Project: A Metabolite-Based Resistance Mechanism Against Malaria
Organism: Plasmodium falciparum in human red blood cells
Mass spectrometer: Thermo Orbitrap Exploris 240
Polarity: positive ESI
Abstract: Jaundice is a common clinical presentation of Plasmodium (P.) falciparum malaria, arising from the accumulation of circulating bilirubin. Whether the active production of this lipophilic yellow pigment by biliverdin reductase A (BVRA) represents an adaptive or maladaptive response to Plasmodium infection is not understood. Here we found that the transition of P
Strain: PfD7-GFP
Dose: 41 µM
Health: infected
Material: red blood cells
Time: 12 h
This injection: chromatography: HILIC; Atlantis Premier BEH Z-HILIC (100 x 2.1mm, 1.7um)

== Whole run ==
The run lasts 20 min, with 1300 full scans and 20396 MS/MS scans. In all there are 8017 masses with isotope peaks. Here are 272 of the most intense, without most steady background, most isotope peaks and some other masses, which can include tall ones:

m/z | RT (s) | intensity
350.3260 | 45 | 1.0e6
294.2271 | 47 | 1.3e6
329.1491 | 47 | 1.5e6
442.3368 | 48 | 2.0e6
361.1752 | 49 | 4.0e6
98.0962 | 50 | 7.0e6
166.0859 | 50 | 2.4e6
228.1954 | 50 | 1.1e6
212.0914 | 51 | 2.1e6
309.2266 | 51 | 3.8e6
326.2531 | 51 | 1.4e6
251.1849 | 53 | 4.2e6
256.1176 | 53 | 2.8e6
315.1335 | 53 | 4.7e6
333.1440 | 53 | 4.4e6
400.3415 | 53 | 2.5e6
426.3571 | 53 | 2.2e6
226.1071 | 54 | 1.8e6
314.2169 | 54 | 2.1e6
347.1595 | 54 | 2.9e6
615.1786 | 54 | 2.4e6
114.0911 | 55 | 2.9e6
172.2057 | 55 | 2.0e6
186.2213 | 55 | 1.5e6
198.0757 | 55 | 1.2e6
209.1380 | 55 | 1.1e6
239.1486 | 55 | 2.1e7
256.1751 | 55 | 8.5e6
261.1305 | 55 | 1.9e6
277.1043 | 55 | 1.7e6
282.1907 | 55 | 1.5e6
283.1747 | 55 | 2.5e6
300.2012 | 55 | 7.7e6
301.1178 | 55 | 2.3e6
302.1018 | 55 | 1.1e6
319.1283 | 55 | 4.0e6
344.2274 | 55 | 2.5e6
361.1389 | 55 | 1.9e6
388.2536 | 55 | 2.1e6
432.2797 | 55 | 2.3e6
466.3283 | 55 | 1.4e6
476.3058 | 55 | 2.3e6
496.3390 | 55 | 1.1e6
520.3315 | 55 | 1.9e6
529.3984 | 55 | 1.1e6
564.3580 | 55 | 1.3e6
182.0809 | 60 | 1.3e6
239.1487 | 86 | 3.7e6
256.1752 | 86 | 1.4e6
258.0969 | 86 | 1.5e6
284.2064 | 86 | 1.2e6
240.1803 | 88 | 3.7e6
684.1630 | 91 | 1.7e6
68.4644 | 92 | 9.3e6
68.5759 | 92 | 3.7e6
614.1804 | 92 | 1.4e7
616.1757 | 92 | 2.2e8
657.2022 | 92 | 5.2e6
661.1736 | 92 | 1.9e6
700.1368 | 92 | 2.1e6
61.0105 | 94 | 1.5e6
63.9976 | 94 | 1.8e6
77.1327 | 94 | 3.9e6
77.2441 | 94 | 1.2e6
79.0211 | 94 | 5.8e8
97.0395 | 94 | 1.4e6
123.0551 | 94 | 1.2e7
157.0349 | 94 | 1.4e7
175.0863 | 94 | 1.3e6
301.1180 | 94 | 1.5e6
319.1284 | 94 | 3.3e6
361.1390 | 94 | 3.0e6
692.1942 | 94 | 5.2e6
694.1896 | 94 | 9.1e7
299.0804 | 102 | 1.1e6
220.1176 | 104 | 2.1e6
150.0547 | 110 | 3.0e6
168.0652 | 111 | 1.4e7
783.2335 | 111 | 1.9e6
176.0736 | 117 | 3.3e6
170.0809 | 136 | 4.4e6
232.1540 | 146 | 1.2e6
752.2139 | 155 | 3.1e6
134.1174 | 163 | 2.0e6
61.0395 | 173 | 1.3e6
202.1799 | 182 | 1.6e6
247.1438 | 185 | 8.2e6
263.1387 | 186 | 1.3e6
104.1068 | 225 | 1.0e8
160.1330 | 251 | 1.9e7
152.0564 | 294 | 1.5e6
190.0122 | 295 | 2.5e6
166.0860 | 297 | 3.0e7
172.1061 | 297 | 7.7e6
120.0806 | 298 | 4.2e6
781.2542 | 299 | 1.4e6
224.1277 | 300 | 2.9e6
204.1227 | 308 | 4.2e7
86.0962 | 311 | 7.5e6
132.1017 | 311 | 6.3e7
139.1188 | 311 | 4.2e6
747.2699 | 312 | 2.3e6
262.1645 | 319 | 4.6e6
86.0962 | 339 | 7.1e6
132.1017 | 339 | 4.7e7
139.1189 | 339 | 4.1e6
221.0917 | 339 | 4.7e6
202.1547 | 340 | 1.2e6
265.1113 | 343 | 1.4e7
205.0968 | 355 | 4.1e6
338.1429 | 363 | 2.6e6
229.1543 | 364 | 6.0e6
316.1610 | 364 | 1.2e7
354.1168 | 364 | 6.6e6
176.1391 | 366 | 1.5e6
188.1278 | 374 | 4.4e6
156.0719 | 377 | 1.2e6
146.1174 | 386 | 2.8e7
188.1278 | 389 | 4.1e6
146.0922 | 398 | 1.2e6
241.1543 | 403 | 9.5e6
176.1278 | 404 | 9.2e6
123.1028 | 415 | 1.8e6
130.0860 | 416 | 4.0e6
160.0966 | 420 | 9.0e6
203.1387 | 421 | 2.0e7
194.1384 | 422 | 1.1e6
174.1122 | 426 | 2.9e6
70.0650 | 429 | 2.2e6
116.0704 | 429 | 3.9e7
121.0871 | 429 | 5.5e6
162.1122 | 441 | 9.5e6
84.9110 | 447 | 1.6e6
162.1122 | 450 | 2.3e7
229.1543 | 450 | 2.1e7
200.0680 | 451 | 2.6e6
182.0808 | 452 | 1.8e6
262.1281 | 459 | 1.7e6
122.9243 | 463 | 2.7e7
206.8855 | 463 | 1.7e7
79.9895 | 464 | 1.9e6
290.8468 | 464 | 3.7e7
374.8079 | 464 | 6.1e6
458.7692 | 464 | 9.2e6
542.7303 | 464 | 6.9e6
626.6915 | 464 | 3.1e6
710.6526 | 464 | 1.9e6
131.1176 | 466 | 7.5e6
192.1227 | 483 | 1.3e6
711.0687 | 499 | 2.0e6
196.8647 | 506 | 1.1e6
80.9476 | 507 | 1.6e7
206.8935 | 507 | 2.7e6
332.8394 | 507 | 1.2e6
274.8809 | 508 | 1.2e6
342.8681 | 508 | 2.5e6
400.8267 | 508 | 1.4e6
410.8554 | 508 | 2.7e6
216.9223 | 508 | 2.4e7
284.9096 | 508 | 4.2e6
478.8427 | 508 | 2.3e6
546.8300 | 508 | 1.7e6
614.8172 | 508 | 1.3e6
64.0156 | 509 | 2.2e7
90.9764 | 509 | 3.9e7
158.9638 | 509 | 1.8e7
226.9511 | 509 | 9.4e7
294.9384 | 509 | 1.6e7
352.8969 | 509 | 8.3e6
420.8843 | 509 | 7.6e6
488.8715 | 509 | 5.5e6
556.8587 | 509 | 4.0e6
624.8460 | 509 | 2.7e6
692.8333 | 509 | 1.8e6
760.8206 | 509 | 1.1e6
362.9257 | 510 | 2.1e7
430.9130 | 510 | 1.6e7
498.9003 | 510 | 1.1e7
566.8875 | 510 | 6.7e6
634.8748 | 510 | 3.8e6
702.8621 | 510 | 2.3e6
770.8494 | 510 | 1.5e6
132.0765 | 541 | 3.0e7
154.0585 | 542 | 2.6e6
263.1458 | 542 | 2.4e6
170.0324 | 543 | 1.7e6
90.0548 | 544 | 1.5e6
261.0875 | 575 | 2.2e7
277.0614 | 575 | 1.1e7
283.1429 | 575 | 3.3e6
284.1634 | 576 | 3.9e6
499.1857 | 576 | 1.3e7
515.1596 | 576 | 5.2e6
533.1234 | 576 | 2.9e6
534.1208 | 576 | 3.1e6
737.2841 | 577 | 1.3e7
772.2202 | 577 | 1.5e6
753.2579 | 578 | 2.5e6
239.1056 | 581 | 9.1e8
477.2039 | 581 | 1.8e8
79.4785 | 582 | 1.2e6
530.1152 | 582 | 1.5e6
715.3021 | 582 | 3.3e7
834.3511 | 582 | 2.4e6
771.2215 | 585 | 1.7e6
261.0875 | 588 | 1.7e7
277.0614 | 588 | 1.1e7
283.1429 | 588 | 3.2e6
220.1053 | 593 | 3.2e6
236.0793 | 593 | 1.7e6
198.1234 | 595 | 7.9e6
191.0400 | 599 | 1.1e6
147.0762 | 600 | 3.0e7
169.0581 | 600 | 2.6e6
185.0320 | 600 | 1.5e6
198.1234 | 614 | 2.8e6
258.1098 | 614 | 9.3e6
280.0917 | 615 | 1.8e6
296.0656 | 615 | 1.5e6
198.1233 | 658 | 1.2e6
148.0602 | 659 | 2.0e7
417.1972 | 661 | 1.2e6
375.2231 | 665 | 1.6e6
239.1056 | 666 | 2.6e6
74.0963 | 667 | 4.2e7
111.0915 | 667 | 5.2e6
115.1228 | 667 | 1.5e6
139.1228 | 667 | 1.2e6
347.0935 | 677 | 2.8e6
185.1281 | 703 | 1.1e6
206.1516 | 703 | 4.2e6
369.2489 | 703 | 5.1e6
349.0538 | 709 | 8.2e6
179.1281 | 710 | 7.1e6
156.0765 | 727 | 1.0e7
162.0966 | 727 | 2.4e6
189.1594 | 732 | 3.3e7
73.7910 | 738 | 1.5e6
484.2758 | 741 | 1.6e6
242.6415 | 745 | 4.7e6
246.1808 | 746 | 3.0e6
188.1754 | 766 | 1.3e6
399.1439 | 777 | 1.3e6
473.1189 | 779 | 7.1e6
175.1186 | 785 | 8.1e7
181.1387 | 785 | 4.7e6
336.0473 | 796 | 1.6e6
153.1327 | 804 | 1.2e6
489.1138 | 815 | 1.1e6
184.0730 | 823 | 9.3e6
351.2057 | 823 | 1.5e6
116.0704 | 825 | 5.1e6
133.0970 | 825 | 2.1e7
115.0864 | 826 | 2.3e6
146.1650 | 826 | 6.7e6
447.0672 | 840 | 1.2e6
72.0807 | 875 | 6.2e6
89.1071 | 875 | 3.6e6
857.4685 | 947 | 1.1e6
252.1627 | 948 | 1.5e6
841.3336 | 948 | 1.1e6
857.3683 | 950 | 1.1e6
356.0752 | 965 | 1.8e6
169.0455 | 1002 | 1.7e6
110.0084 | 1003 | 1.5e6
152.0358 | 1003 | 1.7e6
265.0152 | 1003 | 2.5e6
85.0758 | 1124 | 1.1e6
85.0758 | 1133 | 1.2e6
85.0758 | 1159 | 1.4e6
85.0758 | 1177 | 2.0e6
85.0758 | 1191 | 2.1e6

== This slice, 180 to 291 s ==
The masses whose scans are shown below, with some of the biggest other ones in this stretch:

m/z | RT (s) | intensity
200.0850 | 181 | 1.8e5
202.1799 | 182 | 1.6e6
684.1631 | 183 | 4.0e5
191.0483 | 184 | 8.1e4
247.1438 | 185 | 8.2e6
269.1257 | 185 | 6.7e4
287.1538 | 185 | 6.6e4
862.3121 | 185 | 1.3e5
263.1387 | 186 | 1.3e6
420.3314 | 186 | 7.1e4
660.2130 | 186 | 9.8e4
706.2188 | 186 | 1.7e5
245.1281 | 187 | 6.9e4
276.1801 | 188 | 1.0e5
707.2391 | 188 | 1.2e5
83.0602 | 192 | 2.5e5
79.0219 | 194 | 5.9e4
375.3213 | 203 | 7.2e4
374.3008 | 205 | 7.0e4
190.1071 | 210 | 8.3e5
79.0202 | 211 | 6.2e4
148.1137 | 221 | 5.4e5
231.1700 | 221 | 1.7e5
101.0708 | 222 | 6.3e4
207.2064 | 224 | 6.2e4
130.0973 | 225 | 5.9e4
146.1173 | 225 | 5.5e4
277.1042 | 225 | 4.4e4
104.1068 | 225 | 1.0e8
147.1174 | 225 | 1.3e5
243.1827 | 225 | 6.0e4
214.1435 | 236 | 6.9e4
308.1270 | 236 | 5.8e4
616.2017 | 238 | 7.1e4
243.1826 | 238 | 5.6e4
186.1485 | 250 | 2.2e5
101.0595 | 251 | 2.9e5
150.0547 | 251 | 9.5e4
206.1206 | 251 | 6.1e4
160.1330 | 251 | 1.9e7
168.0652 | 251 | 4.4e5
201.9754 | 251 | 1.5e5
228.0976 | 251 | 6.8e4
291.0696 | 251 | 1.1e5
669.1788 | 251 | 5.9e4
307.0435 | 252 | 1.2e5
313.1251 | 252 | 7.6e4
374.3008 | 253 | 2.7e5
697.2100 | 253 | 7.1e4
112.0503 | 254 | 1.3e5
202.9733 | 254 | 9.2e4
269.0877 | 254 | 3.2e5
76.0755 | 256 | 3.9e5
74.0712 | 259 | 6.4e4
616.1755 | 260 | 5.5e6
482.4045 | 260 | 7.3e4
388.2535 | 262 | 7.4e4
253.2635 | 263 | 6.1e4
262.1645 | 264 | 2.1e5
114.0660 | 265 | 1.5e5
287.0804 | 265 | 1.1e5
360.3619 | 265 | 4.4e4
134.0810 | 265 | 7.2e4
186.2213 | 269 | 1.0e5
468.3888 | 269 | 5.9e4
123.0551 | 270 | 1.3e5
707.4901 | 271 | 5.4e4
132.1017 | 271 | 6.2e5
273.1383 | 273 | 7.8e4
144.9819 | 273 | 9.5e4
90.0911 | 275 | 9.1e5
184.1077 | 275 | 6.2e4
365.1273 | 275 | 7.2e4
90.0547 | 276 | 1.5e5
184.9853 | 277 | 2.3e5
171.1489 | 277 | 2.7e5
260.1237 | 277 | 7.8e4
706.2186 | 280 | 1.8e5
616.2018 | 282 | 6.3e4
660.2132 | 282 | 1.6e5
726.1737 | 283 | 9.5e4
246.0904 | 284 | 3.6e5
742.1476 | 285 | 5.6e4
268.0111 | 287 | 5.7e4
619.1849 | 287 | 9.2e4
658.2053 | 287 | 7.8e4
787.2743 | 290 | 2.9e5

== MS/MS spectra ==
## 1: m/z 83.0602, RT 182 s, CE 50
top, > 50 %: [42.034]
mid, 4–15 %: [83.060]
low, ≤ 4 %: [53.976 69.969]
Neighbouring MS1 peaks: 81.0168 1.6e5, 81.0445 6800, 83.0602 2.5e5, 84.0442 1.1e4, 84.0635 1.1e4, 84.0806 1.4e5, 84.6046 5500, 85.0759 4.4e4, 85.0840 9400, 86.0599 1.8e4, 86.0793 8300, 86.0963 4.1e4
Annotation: The ion is C4H7N2+.
Peak formulas, by exact mass:
- 42.034 = C2H4N+ loss of C2H3N
- 83.060 = C4H7N2+ (precursor)

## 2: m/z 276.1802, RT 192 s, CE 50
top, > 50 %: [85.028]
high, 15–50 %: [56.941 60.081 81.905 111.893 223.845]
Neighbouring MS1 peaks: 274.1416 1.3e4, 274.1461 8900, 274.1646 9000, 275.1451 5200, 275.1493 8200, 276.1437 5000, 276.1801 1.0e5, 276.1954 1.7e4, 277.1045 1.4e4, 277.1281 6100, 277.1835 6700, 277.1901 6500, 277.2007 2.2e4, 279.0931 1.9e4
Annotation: acylcarnitine; CAR 6:0;O; C13H25NO5; [M+H]+.
Peak formulas, by exact mass:
- 60.081 = C3H10N+
- 85.028 = C4H5O2+ loss of C9H21NO3

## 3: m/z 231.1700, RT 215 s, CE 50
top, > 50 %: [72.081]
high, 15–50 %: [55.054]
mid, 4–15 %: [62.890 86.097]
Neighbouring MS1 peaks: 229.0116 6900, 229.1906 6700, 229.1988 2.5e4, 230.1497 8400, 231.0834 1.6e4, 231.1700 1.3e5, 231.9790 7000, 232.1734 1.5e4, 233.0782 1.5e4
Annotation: Ion C11H23N2O3+, likely [M+H]+ of C11H22N2O3; structure open. Class: Carboxylic acids and derivatives.
Possible structures for C11H22N2O3 [M+H]+ (probability):
- Valylleucine, CC(C)CC(NC(=O)C(N)C(C)C)C(=O)O, p=0.08
- ValylIsoleucine, CCC(C)C(NC(=O)C(N)C(C)C)C(=O)O, p=0.05
- other, p=0.87
Peak formulas, by exact mass:
- 55.054 = C4H7+ loss of C7H16N2O3
- 72.081 = C4H10N+ loss of C7H13NO3
- 86.097 = C5H12N+ loss of C6H11NO3

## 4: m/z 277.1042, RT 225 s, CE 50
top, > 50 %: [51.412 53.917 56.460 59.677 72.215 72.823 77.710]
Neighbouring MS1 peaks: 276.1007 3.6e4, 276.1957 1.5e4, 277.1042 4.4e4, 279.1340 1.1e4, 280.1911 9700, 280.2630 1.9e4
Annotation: Ion formula probably C10H22KO6+. Another ion of the same compound would help confirm this. Some main peaks are unassigned, so the spectrum may be mixed.

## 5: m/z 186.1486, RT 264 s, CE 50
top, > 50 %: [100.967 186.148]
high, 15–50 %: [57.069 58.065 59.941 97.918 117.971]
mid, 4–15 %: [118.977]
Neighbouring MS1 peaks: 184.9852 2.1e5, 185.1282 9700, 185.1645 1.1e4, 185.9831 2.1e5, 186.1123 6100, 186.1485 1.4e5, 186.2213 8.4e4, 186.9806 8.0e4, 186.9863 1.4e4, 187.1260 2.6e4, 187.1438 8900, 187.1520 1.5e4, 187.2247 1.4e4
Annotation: Ion formula probably C10H20NO2+. Some main peaks are unassigned, so the spectrum may be mixed. The spectrum may be mixed.

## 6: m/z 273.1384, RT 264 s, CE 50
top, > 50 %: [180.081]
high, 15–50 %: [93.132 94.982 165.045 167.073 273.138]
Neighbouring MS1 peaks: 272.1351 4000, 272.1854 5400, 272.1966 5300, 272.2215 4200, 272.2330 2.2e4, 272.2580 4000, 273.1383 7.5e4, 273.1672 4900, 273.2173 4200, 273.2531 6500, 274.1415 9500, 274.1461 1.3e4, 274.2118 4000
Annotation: The ion is C19H17N2+. A better scan would help confirm this.
Possible structures for C19H16N2 [M+H]+ (probability):
- N,N'-diphenylbenzenecarboximidamide, c1ccc(N=C(Nc2ccccc2)c2ccccc2)cc1, p=0.29
- N-(benzhydrylideneamino)aniline, c1ccc(NN=C(c2ccccc2)c2ccccc2)cc1, p=0.04
- 1,3-diphenyl-2H-benzimidazole, c1ccc(N2CN(c3ccccc3)c3ccccc32)cc1, p=0.03
- other, p=0.64
Peak formulas, by exact mass:
- 167.073 = C12H9N+•
- 180.081 = C13H10N+ loss of C6H7N
- 273.138 = C19H17N2+ (precursor)

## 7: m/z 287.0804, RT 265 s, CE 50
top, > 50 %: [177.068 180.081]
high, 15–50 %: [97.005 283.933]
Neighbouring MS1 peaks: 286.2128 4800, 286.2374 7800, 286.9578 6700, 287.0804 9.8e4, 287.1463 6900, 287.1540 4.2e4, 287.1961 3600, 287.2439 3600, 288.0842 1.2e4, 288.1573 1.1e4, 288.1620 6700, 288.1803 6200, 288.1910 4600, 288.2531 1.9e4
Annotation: Ion formula probably C9H21O6P2+.
Possible structures for C9H20O6P2 [M+H]+ (probability):
- CCC1(COP(C)(=O)OC)COP(C)(=O)OC1, p=0.49
- other, p=0.51
Peak formulas, by exact mass:
- 97.005 = CH6O3P+ loss of C8H15O3P
- 177.068 = C7H14O3P+ loss of C2H7O3P

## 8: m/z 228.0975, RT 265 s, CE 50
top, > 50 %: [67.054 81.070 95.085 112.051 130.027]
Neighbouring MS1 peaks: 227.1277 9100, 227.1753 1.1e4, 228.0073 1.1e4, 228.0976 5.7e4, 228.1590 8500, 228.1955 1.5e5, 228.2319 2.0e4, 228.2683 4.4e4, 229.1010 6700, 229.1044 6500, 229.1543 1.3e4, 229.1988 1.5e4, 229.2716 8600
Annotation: Tentatively Deoxycytidine, N=c1ccn(C2CC(O)C(CO)O2)c(O)n1 (C9H13N3O4, [M+H]+). A better scan would help confirm this. The spectrum may be mixed.
Possible structures for C9H13N3O4 [M+H]+ (probability):
- Deoxycytidine, N=c1ccn(C2CC(O)C(CO)O2)c(O)n1, p=0.60
- other, p=0.40
Peak formulas, by exact mass:
- 67.054 = C5H7+ loss of C4H7N3O4
- 81.070 = C6H9+ loss of C3H5N3O4
- 95.085 = C7H11+ loss of C2H3N3O4
- 112.051 = C4H6N3O+ loss of C5H8O3

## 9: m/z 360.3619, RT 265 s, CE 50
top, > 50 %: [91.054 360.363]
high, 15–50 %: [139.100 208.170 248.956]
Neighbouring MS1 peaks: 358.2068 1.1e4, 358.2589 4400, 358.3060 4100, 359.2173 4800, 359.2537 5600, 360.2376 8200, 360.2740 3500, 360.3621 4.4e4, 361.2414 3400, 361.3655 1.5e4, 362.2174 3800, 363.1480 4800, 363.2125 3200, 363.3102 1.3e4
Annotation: Ion formula probably C25H46N+.

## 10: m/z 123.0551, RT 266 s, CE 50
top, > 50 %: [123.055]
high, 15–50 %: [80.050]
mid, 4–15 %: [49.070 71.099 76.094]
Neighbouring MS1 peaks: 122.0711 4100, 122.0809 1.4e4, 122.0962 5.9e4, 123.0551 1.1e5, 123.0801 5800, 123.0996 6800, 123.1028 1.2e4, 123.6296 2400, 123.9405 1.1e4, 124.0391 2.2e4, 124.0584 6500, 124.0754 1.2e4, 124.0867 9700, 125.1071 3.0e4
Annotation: Ion C6H7N2O+, likely [M+H]+ of C6H6N2O; structure open.

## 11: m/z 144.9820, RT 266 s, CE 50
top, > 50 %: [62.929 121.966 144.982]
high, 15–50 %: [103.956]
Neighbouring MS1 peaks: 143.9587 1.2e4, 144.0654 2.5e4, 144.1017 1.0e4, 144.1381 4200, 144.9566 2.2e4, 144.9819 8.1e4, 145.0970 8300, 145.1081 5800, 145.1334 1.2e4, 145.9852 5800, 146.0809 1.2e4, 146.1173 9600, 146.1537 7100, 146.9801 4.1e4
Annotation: Reads as inorganic or metal-containing ion. A better scan would help confirm this.

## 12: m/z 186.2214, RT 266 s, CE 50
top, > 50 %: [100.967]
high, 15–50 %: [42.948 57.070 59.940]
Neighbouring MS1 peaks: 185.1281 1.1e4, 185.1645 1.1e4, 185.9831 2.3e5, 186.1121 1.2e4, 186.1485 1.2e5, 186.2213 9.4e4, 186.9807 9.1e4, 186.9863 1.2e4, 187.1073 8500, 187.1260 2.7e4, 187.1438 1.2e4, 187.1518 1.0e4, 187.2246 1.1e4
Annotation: The ion is C12H28N+. The spectrum may be mixed.

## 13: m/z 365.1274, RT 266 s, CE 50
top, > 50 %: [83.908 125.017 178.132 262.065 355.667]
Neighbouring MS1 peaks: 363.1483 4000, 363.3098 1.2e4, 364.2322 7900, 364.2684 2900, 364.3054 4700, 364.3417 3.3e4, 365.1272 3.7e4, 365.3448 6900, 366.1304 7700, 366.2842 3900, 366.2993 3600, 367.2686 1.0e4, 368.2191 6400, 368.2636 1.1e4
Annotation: Ion C16H21N4O4S+, likely [M+H]+ of C16H20N4O4S; structure open. A better scan would help confirm this.
Possible structures for C16H20N4O4S [M+H]+ (probability):
- Hydroxytorasemide, CC(C)NC(=O)NS(=O)(=O)c1cnccc1Nc1cccc(CO)c1, p=0.22
- 4'-hydroxy torasemide, Cc1cc(Nc2ccncc2S(=O)(=O)NC(=O)NC(C)C)ccc1O, p=0.15
- other, p=0.63
Peak formulas, by exact mass:
- 125.017 = C5H5N2S+
- 262.065 = C12H12N3O2S+ loss of C4H9NO2

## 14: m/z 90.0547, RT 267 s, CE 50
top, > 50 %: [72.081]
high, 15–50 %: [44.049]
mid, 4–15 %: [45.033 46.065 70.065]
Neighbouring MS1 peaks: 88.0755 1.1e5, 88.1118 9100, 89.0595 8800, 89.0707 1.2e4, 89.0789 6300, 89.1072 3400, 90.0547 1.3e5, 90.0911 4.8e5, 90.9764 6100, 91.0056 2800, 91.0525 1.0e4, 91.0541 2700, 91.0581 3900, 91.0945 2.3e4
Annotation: Ion C3H8NO2+, likely [M+H]+ of C3H7NO2; structure open. The spectrum may be mixed.

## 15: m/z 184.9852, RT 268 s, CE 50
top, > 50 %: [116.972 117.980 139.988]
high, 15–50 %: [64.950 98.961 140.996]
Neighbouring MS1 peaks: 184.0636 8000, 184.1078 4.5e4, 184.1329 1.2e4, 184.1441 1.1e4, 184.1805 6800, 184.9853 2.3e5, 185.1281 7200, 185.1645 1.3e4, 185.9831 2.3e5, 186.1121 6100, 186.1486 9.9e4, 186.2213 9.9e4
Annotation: Reads as inorganic or metal-containing ion.

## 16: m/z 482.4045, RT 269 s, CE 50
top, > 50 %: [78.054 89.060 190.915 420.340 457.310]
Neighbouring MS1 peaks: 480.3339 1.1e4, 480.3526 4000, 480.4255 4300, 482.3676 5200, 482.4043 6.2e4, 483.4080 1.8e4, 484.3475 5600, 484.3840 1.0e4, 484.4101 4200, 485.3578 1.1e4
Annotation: The ion is C25H56NO7+. A better scan would help confirm this. Some main peaks are unassigned, so the spectrum may be mixed.

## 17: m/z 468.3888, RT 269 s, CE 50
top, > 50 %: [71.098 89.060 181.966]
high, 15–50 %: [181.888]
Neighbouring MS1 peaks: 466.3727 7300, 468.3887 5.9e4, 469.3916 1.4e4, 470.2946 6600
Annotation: Ion formula probably C24H54NO7+. Some main peaks are unassigned, so the spectrum may be mixed.

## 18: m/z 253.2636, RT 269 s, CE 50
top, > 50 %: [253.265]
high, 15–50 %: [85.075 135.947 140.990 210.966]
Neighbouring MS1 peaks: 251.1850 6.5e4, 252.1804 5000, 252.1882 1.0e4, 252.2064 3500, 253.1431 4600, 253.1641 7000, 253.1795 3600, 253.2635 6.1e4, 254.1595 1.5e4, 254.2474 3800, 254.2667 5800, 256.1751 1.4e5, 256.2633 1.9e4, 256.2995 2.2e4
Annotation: The ion is C16H33N2+. A better scan would help confirm this.

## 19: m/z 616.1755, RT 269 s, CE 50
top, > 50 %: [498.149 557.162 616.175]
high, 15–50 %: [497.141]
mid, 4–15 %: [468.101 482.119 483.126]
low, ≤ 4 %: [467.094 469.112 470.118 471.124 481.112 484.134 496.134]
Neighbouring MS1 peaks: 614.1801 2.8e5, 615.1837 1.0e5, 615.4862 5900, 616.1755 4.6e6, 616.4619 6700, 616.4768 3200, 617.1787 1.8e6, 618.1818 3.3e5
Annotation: Candidate ion formulas, none certain: C28H30N3O13+, score 0.09.

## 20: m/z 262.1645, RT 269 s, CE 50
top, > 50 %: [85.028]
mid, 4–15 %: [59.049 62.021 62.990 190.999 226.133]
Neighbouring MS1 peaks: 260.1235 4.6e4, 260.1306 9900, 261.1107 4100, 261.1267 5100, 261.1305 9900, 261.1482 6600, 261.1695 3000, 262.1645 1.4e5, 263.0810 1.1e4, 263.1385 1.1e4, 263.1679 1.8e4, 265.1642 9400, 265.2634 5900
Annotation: Ion formula probably C12H24NO5+.
Peak formulas, by exact mass:
- 59.049 = C3H7O+
- 85.028 = C4H5O2+ loss of C8H19NO3

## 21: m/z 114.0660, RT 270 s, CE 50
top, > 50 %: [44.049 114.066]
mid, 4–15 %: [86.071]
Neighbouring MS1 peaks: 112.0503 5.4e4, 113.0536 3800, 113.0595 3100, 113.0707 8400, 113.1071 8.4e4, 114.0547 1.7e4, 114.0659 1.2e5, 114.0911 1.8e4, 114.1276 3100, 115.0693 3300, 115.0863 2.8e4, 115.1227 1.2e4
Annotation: [M+H]+ of C4H7N3O, probably Creatinine, CN1CC(=O)NC1=N.
Possible structures for C4H7N3O [M+H]+ (probability):
- Creatinine, CN1CC(=O)NC1=N, p=0.85
- other, p=0.15
Peak formulas, by exact mass:
- 44.049 = C2H6N+ loss of C2H2N2O
- 86.071 = C3H8N3+ loss of CO
- 114.066 = C4H8N3O+ (precursor)

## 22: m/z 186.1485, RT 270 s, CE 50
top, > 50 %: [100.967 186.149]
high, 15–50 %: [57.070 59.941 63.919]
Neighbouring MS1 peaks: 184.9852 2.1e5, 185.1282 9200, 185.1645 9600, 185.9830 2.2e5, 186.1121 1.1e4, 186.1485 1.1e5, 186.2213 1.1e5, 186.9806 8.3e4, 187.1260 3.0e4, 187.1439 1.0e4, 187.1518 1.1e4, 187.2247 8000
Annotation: Ion formula probably C10H20NO2+. Some main peaks are unassigned, so the spectrum may be mixed. The spectrum may be mixed.

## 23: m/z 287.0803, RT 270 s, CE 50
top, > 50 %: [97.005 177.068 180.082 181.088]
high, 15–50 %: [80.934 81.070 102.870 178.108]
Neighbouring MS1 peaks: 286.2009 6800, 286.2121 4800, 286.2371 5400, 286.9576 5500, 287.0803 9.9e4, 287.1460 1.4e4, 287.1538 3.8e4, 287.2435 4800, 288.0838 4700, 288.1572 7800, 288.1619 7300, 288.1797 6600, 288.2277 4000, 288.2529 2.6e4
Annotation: Ion formula probably C9H21O6P2+. A better scan would help confirm this.

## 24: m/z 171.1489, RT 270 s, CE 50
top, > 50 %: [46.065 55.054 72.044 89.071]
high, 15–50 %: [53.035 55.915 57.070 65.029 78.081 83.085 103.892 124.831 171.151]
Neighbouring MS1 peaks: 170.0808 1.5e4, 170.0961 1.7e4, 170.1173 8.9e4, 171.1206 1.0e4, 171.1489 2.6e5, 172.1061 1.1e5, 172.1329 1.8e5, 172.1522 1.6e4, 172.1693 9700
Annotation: [M+H]+ of C9H18N2O, probably 3-Cyclohexyl-1,1-dimethylurea, CN(C)C(=O)NC1CCCCC1. Class: Organic carbonic acids and derivatives.
Possible structures for C9H18N2O [M+H]+ (probability):
- 3-Cyclohexyl-1,1-dimethylurea, CN(C)C(=O)NC1CCCCC1, p=0.89
- other, p=0.11
Peak formulas, by exact mass:
- 46.065 = C2H8N+ loss of C7H11NO
- 55.054 = C4H7+ loss of C5H12N2O
- 57.070 = C4H9+ loss of C5H10N2O
- 72.044 = C3H6NO+ loss of C6H13N
- 83.085 = C6H11+ loss of C3H8N2O
- 89.071 = C3H9N2O+ loss of C6H10
- 171.151 = C9H19N2O+ (precursor)

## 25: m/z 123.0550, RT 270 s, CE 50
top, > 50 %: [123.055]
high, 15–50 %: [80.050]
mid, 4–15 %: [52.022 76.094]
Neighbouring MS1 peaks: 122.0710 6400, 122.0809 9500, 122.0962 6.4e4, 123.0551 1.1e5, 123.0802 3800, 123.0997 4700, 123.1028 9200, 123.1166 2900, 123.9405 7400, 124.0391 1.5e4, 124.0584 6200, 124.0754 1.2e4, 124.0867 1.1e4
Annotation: Ion C6H7N2O+, likely [M+H]+ of C6H6N2O; structure open.
Possible structures for C6H6N2O [M+H]+ (probability):
- Nicotinamide, NC(=O)c1cccnc1, p=0.43
- Isonicotinamide, NC(=O)c1ccncc1, p=0.08
- 4H-pyrrolo[1,2-e][1,2,5]oxadiazine, C1=NOc2cccn2C1, p=0.07
- other, p=0.42
Peak formulas, by exact mass:
- 80.050 = C5H6N+ loss of HNCO
- 123.055 = C6H7N2O+ (precursor)

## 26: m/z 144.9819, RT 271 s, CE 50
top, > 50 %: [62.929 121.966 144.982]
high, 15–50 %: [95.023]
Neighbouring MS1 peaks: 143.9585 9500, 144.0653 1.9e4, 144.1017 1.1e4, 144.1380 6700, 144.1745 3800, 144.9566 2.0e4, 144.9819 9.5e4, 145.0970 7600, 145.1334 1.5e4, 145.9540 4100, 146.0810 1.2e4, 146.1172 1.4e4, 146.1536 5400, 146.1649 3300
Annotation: Reads as inorganic or metal-containing ion. A better scan would help confirm this.

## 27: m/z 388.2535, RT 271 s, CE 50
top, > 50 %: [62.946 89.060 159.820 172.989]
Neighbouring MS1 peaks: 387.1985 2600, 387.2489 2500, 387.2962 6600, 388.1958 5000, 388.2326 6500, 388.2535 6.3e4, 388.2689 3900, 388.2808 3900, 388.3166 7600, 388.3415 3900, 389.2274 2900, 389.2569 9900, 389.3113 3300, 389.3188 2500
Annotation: Ion formula probably C16H38NO9+. Some main peaks are unassigned, so the spectrum may be mixed.

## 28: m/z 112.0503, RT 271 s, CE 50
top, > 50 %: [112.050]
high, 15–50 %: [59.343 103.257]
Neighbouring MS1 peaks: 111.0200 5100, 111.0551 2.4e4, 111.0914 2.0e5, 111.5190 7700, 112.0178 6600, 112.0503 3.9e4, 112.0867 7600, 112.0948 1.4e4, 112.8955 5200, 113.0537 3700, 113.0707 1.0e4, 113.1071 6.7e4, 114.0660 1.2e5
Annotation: The ion is C4H6N3O+. A better scan would help confirm this.

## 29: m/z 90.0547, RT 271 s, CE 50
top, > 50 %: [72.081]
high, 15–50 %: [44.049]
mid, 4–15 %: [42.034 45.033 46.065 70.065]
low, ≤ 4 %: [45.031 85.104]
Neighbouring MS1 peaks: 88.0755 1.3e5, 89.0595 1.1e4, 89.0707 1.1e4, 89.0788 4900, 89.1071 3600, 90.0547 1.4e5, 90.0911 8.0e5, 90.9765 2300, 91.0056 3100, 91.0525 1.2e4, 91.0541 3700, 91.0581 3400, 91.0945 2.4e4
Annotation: Ion C3H8NO2+, likely [M+H]+ of C3H7NO2; structure open. The spectrum may be mixed.

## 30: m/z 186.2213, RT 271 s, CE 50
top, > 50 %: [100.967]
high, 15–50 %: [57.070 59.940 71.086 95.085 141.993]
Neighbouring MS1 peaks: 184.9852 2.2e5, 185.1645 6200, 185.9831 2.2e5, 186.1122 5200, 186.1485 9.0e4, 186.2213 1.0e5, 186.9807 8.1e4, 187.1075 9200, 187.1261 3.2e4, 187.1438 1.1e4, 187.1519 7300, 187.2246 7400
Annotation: Ion formula probably C12H28N+. The spectrum may be mixed.

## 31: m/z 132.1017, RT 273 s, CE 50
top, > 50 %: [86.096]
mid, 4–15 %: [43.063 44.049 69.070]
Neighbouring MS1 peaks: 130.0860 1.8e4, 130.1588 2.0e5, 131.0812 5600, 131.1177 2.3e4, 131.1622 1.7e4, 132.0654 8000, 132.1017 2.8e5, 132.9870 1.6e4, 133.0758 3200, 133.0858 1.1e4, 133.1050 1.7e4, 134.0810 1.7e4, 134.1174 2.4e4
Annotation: [M+H]+ of C6H13NO2; probably Leucine, CC(C)CC(N)C(=O)O or a near isomer. Class: Carboxylic acids and derivatives.
Peak formulas, by exact mass:
- 44.049 = C2H6N+ loss of C4H8O2
- 69.070 = C5H9+ loss of CH5NO2
- 86.096 = C5H12N+ loss of CH2O2

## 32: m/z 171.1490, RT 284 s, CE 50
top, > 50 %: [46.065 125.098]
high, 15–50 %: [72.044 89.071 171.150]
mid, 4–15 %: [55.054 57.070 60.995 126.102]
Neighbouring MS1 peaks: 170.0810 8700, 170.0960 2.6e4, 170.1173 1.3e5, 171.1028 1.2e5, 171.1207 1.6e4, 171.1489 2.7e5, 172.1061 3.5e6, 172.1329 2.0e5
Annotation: Ion C9H19N2O+, likely [M+H]+ of C9H18N2O; structure open. Class: Organic carbonic acids and derivatives.
Possible structures for C9H18N2O [M+H]+ (probability):
- 3-Cyclohexyl-1,1-dimethylurea, CN(C)C(=O)NC1CCCCC1, p=0.34
- other, p=0.66
Peak formulas, by exact mass:
- 46.065 = C2H8N+ loss of C7H11NO
- 55.054 = C4H7+ loss of C5H12N2O
- 57.070 = C4H9+ loss of C5H10N2O
- 72.044 = C3H6NO+ loss of C6H13N
- 89.071 = C3H9N2O+ loss of C6H10
- 171.150 = C9H19N2O+ (precursor)

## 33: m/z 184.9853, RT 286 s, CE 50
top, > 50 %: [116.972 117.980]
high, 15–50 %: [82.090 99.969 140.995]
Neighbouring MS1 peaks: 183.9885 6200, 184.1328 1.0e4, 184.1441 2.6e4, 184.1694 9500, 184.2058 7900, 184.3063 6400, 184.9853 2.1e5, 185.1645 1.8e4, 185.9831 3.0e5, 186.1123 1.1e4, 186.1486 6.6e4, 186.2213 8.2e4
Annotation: Reads as inorganic or metal-containing ion.

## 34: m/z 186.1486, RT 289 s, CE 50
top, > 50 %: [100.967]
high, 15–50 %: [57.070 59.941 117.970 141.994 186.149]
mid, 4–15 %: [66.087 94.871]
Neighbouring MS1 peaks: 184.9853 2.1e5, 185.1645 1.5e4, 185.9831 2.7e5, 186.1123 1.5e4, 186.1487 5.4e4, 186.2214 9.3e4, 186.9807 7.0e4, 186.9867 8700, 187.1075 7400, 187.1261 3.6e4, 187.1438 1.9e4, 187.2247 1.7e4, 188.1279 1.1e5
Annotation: Ion formula probably C10H20NO2+. Some main peaks are unassigned, so the spectrum may be mixed. The spectrum may be mixed.

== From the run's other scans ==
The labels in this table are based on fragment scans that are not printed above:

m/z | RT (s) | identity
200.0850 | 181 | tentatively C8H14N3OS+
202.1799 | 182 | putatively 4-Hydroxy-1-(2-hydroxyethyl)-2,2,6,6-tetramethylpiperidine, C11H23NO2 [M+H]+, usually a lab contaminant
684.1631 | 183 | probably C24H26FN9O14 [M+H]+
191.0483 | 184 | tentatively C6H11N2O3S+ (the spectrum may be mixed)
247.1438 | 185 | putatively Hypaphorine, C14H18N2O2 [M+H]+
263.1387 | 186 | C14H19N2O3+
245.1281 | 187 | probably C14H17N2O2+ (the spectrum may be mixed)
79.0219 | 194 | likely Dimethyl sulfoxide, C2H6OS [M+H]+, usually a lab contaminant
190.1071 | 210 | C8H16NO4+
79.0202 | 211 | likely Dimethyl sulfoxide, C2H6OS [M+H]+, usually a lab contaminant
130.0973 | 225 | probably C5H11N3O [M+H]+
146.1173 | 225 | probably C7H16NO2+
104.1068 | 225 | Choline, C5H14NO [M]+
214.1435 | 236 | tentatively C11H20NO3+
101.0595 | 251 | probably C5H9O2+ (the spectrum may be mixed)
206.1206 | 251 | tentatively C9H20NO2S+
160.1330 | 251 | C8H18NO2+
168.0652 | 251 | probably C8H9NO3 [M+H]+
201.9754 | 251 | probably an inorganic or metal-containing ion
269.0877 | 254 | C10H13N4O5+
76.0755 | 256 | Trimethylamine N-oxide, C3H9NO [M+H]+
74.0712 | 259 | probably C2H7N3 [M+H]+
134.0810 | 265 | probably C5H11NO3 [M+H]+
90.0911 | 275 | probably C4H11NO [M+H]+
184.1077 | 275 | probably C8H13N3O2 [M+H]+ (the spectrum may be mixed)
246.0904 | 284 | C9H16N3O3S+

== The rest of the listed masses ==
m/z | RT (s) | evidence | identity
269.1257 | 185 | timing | probably [M+Na]+ of the molecule that gives 247.1438 (putatively Hypaphorine)
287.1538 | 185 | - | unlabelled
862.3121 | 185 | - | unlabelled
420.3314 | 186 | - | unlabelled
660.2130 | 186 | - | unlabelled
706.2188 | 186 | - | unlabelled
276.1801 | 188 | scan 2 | CAR 6:0;O, C13H25NO5 [M+H]+
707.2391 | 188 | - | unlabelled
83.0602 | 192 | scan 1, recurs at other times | C4H7N2+ (perhaps background, or a peak's tail)
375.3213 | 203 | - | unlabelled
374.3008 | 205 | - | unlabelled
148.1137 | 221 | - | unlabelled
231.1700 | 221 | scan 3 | probably C11H22N2O3 [M+H]+
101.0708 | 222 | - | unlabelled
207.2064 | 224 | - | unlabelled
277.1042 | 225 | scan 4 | tentatively C10H22KO6+ (the spectrum may be mixed)
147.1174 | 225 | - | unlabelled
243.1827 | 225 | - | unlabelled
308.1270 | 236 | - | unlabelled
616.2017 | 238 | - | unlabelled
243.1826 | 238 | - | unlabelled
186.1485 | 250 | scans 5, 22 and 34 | tentatively C10H20NO2+ (the spectrum may be mixed)
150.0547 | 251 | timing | probably [M+H-H2O]+ of the molecule that gives 168.0652 (C8H9NO3)
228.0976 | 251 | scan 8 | tentatively Deoxycytidine, C9H13N3O4 [M+H]+ (the spectrum may be mixed)
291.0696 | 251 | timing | probably [M+Na]+ of the molecule that gives 269.0877 (C10H12N4O5)
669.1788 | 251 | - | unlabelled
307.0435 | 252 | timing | probably [M+K]+ of the molecule that gives 269.0877 (C10H12N4O5)
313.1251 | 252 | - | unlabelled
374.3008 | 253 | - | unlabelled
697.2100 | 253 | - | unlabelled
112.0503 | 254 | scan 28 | probably C4H6N3O+
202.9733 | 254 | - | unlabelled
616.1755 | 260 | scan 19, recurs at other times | unlabelled (perhaps background, or a peak's tail)
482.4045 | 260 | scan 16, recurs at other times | probably C25H56NO7+ (the spectrum may be mixed) (perhaps background, or a peak's tail)
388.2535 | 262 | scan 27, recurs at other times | tentatively C16H38NO9+ (the spectrum may be mixed) (perhaps background, or a peak's tail)
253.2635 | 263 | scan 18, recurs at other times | probably C16H33N2+ (perhaps background, or a peak's tail)
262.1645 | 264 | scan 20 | tentatively C12H24NO5+
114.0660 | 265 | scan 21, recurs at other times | likely Creatinine, C4H7N3O [M+H]+ (perhaps background, or a peak's tail)
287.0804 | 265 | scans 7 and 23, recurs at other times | tentatively C9H21O6P2+ (perhaps background, or a peak's tail)
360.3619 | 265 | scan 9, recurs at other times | tentatively C25H46N+ (perhaps background, or a peak's tail)
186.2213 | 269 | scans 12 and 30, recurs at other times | probably C12H28N+ (the spectrum may be mixed) (perhaps background, or a peak's tail)
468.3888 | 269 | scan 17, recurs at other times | tentatively C24H54NO7+ (the spectrum may be mixed) (perhaps background, or a peak's tail)
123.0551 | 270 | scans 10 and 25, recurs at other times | probably C6H6N2O [M+H]+ (perhaps background, or a peak's tail)
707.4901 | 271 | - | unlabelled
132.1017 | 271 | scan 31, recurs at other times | likely Leucine or an isomer, C6H13NO2 [M+H]+ (perhaps background, or a peak's tail)
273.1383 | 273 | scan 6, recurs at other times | probably C19H17N2+ (perhaps background, or a peak's tail)
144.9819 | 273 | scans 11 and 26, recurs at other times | probably an inorganic or metal-containing ion (perhaps background, or a peak's tail)
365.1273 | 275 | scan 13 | probably C16H20N4O4S [M+H]+
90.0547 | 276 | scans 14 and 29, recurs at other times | probably C3H7NO2 [M+H]+ (the spectrum may be mixed) (perhaps background, or a peak's tail)
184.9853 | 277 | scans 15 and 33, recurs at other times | probably an inorganic or metal-containing ion (perhaps background, or a peak's tail)
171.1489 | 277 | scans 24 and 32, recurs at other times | likely 3-Cyclohexyl-1,1-dimethylurea, C9H18N2O [M+H]+ (perhaps background, or a peak's tail)
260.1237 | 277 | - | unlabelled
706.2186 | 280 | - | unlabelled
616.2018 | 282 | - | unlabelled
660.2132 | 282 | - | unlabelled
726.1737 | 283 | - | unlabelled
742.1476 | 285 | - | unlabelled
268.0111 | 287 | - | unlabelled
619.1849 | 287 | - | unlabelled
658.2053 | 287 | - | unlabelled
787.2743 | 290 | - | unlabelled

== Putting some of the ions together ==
- At 185 s, 2 masses probably come from one molecule, putatively Hypaphorine (C14H18N2O2): 247.1438 [M+H]+ and 269.1257 [M+Na]+.
- At 251 s, 2 masses probably come from one molecule, C8H9NO3: 168.0652 [M+H]+ and 150.0547 [M+H-H2O]+.
- At 254 s, 3 masses probably come from one molecule, C10H12N4O5: 269.0877 [M+H]+, 291.0696 [M+Na]+ and 307.0435 [M+K]+.